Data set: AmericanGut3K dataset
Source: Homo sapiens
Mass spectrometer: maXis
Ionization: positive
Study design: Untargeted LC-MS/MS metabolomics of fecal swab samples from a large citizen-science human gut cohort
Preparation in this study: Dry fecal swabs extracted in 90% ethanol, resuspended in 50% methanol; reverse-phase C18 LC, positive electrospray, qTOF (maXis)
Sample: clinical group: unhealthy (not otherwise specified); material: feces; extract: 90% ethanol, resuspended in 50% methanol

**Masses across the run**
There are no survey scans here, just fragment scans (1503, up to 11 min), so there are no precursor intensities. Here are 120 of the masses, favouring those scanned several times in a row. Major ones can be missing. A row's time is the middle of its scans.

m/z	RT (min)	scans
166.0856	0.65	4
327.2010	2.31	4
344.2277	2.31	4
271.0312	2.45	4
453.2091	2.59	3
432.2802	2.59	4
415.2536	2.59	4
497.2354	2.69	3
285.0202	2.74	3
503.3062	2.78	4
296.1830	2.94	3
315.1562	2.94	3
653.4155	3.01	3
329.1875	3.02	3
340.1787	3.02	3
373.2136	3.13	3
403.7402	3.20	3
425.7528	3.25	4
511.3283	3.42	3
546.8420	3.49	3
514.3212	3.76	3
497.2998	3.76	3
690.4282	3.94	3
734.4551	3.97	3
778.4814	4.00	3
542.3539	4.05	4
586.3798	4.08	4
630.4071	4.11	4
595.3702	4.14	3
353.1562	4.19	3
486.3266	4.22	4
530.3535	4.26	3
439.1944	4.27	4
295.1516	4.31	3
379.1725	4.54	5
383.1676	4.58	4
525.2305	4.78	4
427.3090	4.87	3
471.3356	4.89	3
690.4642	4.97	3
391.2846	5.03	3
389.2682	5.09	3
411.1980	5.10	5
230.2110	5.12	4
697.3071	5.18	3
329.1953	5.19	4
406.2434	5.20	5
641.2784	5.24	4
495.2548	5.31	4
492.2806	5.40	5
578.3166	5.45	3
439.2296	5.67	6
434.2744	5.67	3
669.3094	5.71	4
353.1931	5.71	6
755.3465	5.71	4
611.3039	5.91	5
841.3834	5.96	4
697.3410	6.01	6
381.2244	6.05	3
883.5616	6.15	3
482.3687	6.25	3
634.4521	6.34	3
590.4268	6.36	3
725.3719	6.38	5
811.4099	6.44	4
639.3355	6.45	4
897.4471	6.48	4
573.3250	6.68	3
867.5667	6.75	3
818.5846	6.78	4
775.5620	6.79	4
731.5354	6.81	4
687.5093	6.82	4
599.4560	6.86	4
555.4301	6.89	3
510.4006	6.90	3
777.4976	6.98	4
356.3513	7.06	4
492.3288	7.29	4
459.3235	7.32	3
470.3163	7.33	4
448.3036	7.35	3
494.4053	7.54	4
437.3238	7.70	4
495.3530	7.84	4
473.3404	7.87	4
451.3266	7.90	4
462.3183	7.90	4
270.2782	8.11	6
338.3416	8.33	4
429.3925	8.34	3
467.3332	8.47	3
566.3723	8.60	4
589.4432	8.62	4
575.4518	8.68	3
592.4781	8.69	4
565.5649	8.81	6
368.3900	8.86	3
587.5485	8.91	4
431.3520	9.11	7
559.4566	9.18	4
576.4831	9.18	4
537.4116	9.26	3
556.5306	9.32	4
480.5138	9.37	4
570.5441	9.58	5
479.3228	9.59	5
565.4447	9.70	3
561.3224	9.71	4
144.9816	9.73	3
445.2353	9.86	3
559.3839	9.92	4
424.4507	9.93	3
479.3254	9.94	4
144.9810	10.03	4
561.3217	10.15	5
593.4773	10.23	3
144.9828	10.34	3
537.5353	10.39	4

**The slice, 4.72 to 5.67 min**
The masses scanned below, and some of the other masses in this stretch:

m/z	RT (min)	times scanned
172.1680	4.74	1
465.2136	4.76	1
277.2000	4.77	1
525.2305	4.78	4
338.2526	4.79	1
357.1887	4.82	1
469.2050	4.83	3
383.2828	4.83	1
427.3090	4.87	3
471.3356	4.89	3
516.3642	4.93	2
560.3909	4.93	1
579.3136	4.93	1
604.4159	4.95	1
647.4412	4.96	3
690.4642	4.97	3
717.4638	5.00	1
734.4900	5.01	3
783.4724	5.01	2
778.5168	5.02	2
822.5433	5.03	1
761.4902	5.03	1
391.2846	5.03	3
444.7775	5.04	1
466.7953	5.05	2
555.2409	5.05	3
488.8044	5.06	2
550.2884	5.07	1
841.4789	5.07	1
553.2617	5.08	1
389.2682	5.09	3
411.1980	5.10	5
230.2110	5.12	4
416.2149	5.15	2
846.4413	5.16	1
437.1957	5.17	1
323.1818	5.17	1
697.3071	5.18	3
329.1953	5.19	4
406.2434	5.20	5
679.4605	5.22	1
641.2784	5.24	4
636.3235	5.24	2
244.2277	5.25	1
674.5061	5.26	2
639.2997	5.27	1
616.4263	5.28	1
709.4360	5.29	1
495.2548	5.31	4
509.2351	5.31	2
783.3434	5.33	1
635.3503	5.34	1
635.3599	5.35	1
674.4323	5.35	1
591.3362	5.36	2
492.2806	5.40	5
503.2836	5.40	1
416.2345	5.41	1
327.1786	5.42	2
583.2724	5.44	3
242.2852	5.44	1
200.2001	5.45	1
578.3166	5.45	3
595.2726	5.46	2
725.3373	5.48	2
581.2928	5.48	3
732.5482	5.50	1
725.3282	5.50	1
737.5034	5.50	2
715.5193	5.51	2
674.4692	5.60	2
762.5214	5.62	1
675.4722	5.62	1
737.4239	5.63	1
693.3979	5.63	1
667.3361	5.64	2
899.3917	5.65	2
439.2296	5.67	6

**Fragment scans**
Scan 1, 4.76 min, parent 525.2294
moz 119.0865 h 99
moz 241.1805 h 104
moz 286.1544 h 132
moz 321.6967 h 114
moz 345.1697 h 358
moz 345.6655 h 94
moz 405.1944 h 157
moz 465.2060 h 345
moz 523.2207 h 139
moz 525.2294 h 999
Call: Tentative composition C24H38NaO11+. This scan alone may not settle the call.

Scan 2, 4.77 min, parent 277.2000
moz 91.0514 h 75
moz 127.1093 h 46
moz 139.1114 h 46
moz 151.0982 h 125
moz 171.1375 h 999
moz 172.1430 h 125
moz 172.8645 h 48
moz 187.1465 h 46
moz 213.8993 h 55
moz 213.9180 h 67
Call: Tentative composition C14H29O5+. This scan alone may not settle the call.
Annotated peaks:
- m/z 139.1114 C9H15O+
- m/z 171.1375 C10H19O2+

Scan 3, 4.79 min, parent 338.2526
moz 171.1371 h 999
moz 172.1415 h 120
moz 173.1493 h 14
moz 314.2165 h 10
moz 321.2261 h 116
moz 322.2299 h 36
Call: Likely 2-[2-[2-(2-hydroxyethoxy)ethoxy]ethoxy]ethyl octanoate, CCCCCCCC(=O)OCCOCCOCCOCCO (C16H32O6, [M+NH4]+). Class: Fatty Acyls.
Chance of each structure for C16H32O6 [M+NH4]+:
- 2-[2-[2-(2-hydroxyethoxy)ethoxy]ethoxy]ethyl octanoate, CCCCCCCC(=O)OCCOCCOCCOCCO (0.70)
- CCCCC(CC)C(=O)OCCOCCOCCOCCO (0.04)
- not listed (0.26)
Annotated peaks:
- m/z 171.1371 C10H19O2+
- m/z 321.2261 C16H33O6+

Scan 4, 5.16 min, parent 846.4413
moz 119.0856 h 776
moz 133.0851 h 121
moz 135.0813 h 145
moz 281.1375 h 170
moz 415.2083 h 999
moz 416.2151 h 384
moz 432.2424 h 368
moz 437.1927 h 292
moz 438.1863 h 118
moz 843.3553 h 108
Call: Tentative composition C48H64NO12+. Another ion of the same compound would help confirm this.
Annotated peaks:
- m/z 119.0856 C9H11+
- m/z 281.1375 C15H21O5+
- m/z 415.2083 C24H31O6+
- m/z 416.2151 C31H28O+•
- m/z 432.2424 C17H38NO11+
- m/z 437.1927 C26H29O6+
- m/z 438.1863 C32H24NO+

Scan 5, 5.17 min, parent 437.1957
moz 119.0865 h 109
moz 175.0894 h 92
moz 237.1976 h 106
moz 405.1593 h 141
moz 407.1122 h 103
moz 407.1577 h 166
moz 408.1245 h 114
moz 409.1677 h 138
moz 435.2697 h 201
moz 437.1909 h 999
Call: Tentative composition C24H30NaO6+. This scan alone may not settle the call.

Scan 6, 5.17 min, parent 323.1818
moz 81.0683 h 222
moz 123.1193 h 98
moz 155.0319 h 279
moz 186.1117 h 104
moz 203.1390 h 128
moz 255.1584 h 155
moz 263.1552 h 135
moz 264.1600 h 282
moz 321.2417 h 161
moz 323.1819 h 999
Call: Tentative composition C16H28NaO5+. This scan alone may not settle the call.

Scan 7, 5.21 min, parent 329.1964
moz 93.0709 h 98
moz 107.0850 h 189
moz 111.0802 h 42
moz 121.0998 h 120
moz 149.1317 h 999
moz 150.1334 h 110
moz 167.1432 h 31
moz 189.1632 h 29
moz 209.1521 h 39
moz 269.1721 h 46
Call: C17H29O6+; most likely C17H28O6 as [M+H]+. No structure assigned. Class: Carboxylic acids and derivatives.
Annotated peaks:
- m/z 107.0850 C8H11+
- m/z 111.0802 C7H11O+
- m/z 149.1317 C11H17+

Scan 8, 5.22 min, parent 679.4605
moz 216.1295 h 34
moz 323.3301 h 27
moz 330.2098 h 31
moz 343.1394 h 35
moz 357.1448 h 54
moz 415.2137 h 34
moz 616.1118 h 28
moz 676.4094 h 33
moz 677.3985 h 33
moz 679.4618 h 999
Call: Tentative composition C33H68NaO12+. Another ion of the same compound would help confirm this.

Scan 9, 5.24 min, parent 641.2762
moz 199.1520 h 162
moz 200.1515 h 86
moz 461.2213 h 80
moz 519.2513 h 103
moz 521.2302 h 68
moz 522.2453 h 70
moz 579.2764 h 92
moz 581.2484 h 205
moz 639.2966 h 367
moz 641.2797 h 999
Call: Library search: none. No confident formula.

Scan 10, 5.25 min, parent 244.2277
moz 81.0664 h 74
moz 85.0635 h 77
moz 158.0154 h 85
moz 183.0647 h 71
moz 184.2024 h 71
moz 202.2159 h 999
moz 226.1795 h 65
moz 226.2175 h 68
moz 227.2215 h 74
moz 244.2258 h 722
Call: C14H30NO2+; most likely C14H29NO2 as [M+H]+. No structure assigned. This scan alone may not settle the call.
Chance of each structure for C14H29NO2 [M+H]+:
- N-(12-hydroxydodecyl)acetamide, CC(=O)NCCCCCCCCCCCCO (0.28)
- N-[(11R)-11-hydroxydodecyl]acetamide, CC(=O)NCCCCCCCCCCC(C)O (0.06)
- not listed (0.66)
Annotated peaks:
- m/z 202.2159 C12H28NO+
- m/z 226.2175 C14H28NO+
- m/z 244.2258 C14H30NO2+ (precursor)

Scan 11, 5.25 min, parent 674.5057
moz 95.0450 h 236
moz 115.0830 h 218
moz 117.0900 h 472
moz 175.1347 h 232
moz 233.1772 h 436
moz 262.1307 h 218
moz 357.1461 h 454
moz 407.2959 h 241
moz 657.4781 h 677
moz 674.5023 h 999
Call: Ion formula C33H72NO12+; adduct and structure open. This scan alone may not settle the call.

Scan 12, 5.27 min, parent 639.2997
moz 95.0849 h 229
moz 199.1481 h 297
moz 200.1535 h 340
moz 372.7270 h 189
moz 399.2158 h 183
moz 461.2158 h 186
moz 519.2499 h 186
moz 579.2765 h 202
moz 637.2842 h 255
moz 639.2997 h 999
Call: Tentative composition C30H48NaO13+. This scan alone may not settle the call.
Annotated peaks:
- m/z 95.0849 C7H11+
- m/z 199.1481 C15H19+
- m/z 399.2158 C22H32NaO5+
- m/z 461.2158 C23H34NaO8+
- m/z 579.2765 C28H44NaO11+
- m/z 639.2997 C30H48NaO13+ (precursor)

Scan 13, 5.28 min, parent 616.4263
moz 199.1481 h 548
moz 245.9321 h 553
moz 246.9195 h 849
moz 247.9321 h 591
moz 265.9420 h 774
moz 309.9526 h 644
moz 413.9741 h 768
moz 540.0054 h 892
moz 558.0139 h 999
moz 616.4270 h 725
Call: Tentative composition C29H62NO12+. This scan alone may not settle the call. Much of the strong signal is not assigned to this ion.

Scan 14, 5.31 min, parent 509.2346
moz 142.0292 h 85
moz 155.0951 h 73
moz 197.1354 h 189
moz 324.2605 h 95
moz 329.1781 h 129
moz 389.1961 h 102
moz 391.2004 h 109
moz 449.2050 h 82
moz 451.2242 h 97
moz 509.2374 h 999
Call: Tentative composition C24H38NaO10+. This scan alone may not settle the call.

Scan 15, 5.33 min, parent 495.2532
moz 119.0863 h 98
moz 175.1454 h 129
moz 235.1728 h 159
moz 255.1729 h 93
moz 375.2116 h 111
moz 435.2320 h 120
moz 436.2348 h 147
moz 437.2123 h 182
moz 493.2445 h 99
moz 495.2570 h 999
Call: Tentative composition C24H40NaO9+. This scan alone may not settle the call.

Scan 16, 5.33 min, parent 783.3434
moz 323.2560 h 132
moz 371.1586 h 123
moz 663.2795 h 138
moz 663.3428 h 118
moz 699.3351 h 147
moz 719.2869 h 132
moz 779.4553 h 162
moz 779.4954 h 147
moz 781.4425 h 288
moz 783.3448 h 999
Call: Tentative composition C36H56NaO17+. This scan alone may not settle the call.

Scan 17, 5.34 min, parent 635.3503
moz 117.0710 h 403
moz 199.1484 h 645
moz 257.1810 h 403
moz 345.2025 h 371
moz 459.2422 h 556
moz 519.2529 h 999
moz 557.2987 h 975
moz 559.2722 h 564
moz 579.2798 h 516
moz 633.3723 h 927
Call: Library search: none. No confident formula.

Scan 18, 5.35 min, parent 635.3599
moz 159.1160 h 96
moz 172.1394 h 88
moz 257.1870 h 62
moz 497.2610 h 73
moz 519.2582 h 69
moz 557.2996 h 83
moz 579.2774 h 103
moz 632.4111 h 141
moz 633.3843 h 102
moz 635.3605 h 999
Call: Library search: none. No confident formula. By mass alone: 159.1160 C12H15+.

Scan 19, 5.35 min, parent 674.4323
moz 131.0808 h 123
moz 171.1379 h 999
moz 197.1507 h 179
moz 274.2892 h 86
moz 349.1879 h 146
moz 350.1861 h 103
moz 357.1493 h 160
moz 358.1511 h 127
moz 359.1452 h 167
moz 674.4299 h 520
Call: Tentative composition C31H64NO14+. This scan alone may not settle the call.
Annotated peaks:
- m/z 171.1379 C10H19O2+
- m/z 349.1879 C19H27NO5+•
- m/z 350.1861 C23H26O3+•
- m/z 358.1511 C16H24NO8+
- m/z 674.4299 C31H64NO14+ (precursor)

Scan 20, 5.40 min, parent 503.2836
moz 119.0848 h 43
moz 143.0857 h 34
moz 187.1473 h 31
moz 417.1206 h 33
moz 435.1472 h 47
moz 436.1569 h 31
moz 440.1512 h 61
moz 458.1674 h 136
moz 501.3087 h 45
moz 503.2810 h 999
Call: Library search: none. No confident formula. By mass alone: 143.0857 C11H11+, 119.0848 C9H11+.

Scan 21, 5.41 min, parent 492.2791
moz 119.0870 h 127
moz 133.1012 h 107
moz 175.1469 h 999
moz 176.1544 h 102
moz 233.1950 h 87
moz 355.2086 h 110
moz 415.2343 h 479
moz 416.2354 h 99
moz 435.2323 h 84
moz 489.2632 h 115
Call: C23H42NO10+; most likely C23H38O10 as [M+NH4]+. No structure assigned. Class: Carboxylic acids and derivatives.
Chance of each structure for C23H38O10 [M+NH4]+:
- (4,6,7,9-tetraacetyloxy-5-propyldecan-2-yl) acetate, CCCC(C(CC(C)OC(C)=O)OC(C)=O)C(OC(C)=O)C(CC(C)OC(C)=O)OC(C)=O (0.09)
- CCCC(CC(CC(CC(CC(C)OC(C)=O)OC(C)=O)OC(C)=O)OC(C)=O)OC(C)=O (in silico) (0.05)
- not listed (0.86)
Annotated peaks:
- m/z 133.1012 C10H13+
- m/z 175.1469 C13H19+
- m/z 176.1544 C13H20+•
- m/z 355.2086 C19H31O6+
- m/z 415.2343 C21H35O8+

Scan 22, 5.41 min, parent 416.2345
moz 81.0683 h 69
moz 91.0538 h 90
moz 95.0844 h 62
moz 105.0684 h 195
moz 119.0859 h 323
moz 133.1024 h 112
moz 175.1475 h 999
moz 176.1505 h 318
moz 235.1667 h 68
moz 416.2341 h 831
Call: C23H34N3O2S+; most likely C23H33N3O2S as [M+H]+. No structure assigned.
Chance of each structure for C23H33N3O2S [M+H]+:
- Cc1cc(C(C)(C)C)cc(C)c1CN1CCN(c2ccc(S(N)(=O)=O)cc2)CC1 (0.53)
- not listed (0.47)
Annotated peaks:
- m/z 91.0538 C7H7+
- m/z 95.0844 C7H11+
- m/z 119.0859 C9H11+
- m/z 175.1475 C13H19+
- m/z 416.2341 C23H34N3O2S+ (precursor)

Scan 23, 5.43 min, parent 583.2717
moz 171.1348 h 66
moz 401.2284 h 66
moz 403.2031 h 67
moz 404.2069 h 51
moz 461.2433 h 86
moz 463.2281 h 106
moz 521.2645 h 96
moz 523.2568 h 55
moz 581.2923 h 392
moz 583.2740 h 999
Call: Tentative composition C27H44NaO12+. This scan alone may not settle the call.

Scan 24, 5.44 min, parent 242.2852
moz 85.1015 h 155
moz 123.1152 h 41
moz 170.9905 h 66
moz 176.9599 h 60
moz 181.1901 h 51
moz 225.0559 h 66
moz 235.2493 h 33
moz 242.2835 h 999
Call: Tentative composition C16H36N+.

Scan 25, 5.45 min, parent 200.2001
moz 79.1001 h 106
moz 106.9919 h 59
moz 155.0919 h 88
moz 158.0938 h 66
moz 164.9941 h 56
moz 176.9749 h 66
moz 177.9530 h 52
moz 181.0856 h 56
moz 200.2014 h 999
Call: Tentative composition C12H26NO+. This scan alone may not settle the call.

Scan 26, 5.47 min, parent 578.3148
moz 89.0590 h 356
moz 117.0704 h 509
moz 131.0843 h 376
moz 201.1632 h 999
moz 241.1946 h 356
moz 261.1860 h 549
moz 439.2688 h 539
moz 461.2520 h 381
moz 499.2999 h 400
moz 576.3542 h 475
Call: Tentative composition C27H48NO12+. This scan alone may not settle the call.
Annotated peaks:
- m/z 89.0590 C4H9O2+
- m/z 117.0704 C9H9+
- m/z 131.0843 C10H11+
- m/z 201.1632 C15H21+
- m/z 241.1946 C18H25+
- m/z 261.1860 C17H25O2+
- m/z 439.2688 C24H39O7+
- m/z 461.2520 C26H37O7+

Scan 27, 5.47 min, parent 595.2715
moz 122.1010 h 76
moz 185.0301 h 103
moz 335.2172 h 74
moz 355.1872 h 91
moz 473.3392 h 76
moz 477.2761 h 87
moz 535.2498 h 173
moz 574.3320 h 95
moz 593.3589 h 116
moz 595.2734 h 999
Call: Tentative composition C28H44NaO12+.

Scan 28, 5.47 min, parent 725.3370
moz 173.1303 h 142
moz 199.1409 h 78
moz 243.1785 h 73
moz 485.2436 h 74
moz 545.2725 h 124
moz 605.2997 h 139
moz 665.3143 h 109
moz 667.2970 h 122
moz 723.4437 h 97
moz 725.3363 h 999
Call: Tentative composition C36H53O15+.

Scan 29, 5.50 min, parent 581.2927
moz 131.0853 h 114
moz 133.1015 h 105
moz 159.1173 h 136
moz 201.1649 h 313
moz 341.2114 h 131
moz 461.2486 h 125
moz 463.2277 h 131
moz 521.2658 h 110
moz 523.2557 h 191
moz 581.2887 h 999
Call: Tentative composition C28H46NaO11+. This scan alone may not settle the call.

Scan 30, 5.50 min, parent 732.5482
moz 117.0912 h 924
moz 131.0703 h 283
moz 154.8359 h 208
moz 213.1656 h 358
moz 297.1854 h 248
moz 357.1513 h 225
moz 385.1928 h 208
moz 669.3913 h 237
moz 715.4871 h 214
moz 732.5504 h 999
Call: Tentative composition C36H78NO13+. This scan alone may not settle the call.

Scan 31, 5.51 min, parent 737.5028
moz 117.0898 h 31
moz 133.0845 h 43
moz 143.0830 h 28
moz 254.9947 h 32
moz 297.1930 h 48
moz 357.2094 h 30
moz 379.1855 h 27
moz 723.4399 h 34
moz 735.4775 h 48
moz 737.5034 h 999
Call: Tentative composition C36H74NaO13+. Another ion of the same compound would help confirm this.

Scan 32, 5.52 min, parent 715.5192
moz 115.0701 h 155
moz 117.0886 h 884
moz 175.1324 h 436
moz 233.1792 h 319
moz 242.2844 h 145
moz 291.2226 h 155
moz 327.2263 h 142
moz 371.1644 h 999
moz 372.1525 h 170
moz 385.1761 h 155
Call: Tentative composition C36H75O13+. Much of the strong signal is not assigned to this ion.

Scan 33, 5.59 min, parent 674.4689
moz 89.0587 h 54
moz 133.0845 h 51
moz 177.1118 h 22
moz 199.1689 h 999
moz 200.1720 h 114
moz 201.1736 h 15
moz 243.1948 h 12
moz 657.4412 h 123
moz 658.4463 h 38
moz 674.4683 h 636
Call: Likely CCCCCCCCCC(=O)OCCOCCOCCOCCOCCOCCOCCOCCOCCOCCOCCO (C32H64O13, [M+NH4]+). Class: Fatty Acyls.
Chance of each structure for C32H64O13 [M+NH4]+:
- CCCCCCCCCC(=O)OCCOCCOCCOCCOCCOCCOCCOCCOCCOCCOCCO (0.76)
- not listed (0.24)
Annotated peaks:
- m/z 89.0587 C4H9O2+
- m/z 199.1689 C12H23O2+
- m/z 657.4412 C32H65O13+
- m/z 674.4683 C32H68NO13+ (precursor)

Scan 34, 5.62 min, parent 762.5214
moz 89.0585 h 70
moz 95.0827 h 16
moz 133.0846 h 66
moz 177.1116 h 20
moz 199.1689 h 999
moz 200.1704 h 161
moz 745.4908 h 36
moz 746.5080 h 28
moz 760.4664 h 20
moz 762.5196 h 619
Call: Likely CCCCCCCCCC(=O)OCCOCCOCCOCCOCCOCCOCCOCCOCCOCCOCCOCCOCCO (C36H72O15, [M+NH4]+). Class: Fatty Acyls.
Chance of each structure for C36H72O15 [M+NH4]+:
- CCCCCCCCCC(=O)OCCOCCOCCOCCOCCOCCOCCOCCOCCOCCOCCOCCOCCO (0.73)
- not listed (0.27)
Annotated peaks:
- m/z 89.0585 C4H9O2+
- m/z 133.0846 C6H13O3+
- m/z 199.1689 C12H23O2+
- m/z 762.5196 C36H76NO15+ (precursor)

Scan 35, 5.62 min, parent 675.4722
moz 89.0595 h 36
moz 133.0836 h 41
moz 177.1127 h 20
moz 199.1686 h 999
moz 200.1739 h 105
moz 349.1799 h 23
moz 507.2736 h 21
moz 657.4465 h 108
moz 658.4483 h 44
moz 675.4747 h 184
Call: Tentatively CCCCCCCCCC(=O)OCCOCCOCCOCCOCCOCCOCCOCCOCCOCCOCCO (C32H64O13, [M+NH4]+). Class: Fatty Acyls. What was isolated is the M+1 isotope of that ion.

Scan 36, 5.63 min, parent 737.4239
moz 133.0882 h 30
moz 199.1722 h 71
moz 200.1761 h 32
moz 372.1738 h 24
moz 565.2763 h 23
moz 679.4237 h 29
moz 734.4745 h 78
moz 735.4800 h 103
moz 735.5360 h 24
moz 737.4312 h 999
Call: Tentative composition C34H66NaO15+. Another ion of the same compound would help confirm this.

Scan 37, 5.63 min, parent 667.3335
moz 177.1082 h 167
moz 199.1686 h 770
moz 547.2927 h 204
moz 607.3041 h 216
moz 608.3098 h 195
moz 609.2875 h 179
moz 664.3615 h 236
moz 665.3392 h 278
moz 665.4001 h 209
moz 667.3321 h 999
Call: Tentative composition C32H52NaO13+. This scan alone may not settle the call.

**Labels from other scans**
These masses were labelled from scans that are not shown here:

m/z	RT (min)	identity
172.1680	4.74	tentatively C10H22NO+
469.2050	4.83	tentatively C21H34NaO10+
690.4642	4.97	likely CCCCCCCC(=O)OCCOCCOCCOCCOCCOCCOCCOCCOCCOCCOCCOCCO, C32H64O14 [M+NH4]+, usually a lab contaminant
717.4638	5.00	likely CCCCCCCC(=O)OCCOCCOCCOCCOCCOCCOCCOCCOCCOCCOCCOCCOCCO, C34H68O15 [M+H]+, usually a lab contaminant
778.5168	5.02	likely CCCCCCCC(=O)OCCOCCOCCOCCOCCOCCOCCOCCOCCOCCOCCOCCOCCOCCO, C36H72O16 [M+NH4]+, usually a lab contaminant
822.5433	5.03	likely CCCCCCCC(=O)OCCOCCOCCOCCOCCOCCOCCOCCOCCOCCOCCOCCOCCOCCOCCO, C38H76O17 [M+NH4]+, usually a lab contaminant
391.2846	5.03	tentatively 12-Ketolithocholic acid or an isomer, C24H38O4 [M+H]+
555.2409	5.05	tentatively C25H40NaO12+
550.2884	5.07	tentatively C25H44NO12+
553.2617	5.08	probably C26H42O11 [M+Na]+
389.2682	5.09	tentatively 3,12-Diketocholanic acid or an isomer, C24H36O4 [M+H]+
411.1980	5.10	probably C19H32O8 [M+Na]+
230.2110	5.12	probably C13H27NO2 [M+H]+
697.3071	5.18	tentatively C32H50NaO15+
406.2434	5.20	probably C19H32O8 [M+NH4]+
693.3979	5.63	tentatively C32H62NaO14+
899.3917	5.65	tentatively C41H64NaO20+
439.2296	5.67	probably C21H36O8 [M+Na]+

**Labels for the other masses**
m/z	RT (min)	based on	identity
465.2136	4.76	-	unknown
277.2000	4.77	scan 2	tentatively C14H29O5+
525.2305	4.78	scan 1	tentatively C24H38NaO11+
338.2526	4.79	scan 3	likely 2-[2-[2-(2-hydroxyethoxy)ethoxy]ethoxy]ethyl octanoate, C16H32O6 [M+NH4]+, usually a lab contaminant
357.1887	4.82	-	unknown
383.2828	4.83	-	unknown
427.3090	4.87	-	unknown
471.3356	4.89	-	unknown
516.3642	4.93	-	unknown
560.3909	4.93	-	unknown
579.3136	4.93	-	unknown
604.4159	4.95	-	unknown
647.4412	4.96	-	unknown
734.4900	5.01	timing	probably [M+NH4]+ of the molecule that gives 717.4638 (C34H68O15), usually a lab contaminant
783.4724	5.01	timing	probably [M+Na]+ of the molecule that gives 778.5168 (C36H72O16), usually a lab contaminant
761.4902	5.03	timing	probably [M+H]+ of the molecule that gives 778.5168 (C36H72O16), usually a lab contaminant
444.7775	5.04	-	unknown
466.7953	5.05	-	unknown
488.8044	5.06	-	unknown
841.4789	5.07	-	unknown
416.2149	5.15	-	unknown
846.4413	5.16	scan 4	tentatively C48H64NO12+
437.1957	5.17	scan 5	tentatively C24H30NaO6+
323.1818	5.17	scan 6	tentatively C16H28NaO5+
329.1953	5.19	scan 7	probably C17H28O6 [M+H]+
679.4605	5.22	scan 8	tentatively C33H68NaO12+
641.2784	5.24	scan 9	unknown
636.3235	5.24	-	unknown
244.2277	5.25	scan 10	probably C14H29NO2 [M+H]+
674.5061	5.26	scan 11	probably C33H72NO12+
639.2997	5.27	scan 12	tentatively C30H48NaO13+
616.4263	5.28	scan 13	tentatively C29H62NO12+ (the spectrum may be mixed)
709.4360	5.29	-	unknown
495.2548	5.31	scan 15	tentatively C24H40NaO9+
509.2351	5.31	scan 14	tentatively C24H38NaO10+
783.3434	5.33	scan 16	tentatively C36H56NaO17+
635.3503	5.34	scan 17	unknown
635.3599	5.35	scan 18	unknown
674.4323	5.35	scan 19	tentatively C31H64NO14+
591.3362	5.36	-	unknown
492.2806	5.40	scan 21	probably C23H38O10 [M+NH4]+
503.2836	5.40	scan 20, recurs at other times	unknown (perhaps background, or a peak's tail)
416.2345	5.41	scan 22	probably C23H33N3O2S [M+H]+
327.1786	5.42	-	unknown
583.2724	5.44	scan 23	tentatively C27H44NaO12+
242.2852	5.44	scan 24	tentatively C16H36N+
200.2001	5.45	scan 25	tentatively C12H26NO+
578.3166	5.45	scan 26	tentatively C27H48NO12+
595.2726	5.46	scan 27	tentatively C28H44NaO12+
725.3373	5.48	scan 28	tentatively C36H53O15+
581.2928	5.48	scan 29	tentatively C28H46NaO11+
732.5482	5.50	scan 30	tentatively C36H78NO13+
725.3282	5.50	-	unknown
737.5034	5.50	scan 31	tentatively C36H74NaO13+
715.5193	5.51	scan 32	tentatively C36H75O13+ (the spectrum may be mixed)
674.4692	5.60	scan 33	likely CCCCCCCCCC(=O)OCCOCCOCCOCCOCCOCCOCCOCCOCCOCCOCCO, C32H64O13 [M+NH4]+, usually a lab contaminant
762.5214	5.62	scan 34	likely CCCCCCCCCC(=O)OCCOCCOCCOCCOCCOCCOCCOCCOCCOCCOCCOCCOCCO, C36H72O15 [M+NH4]+, usually a lab contaminant
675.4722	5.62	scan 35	perhaps an isotope peak of C32H68NO13+
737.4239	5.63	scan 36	tentatively C34H66NaO15+
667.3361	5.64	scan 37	tentatively C32H52NaO13+

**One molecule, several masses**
- At 5.00 min, 2 masses probably come from one molecule, likely CCCCCCCC(=O)OCCOCCOCCOCCOCCOCCOCCOCCOCCOCCOCCOCCOCCO (C34H68O15), usually a lab contaminant: 717.4638 [M+H]+ and 734.4900 [M+NH4]+.
- At 5.02 min, 3 masses probably come from one molecule, likely CCCCCCCC(=O)OCCOCCOCCOCCOCCOCCOCCOCCOCCOCCOCCOCCOCCOCCO (C36H72O16), usually a lab contaminant: 778.5168 [M+NH4]+, 761.4902 [M+H]+ and 783.4724 [M+Na]+.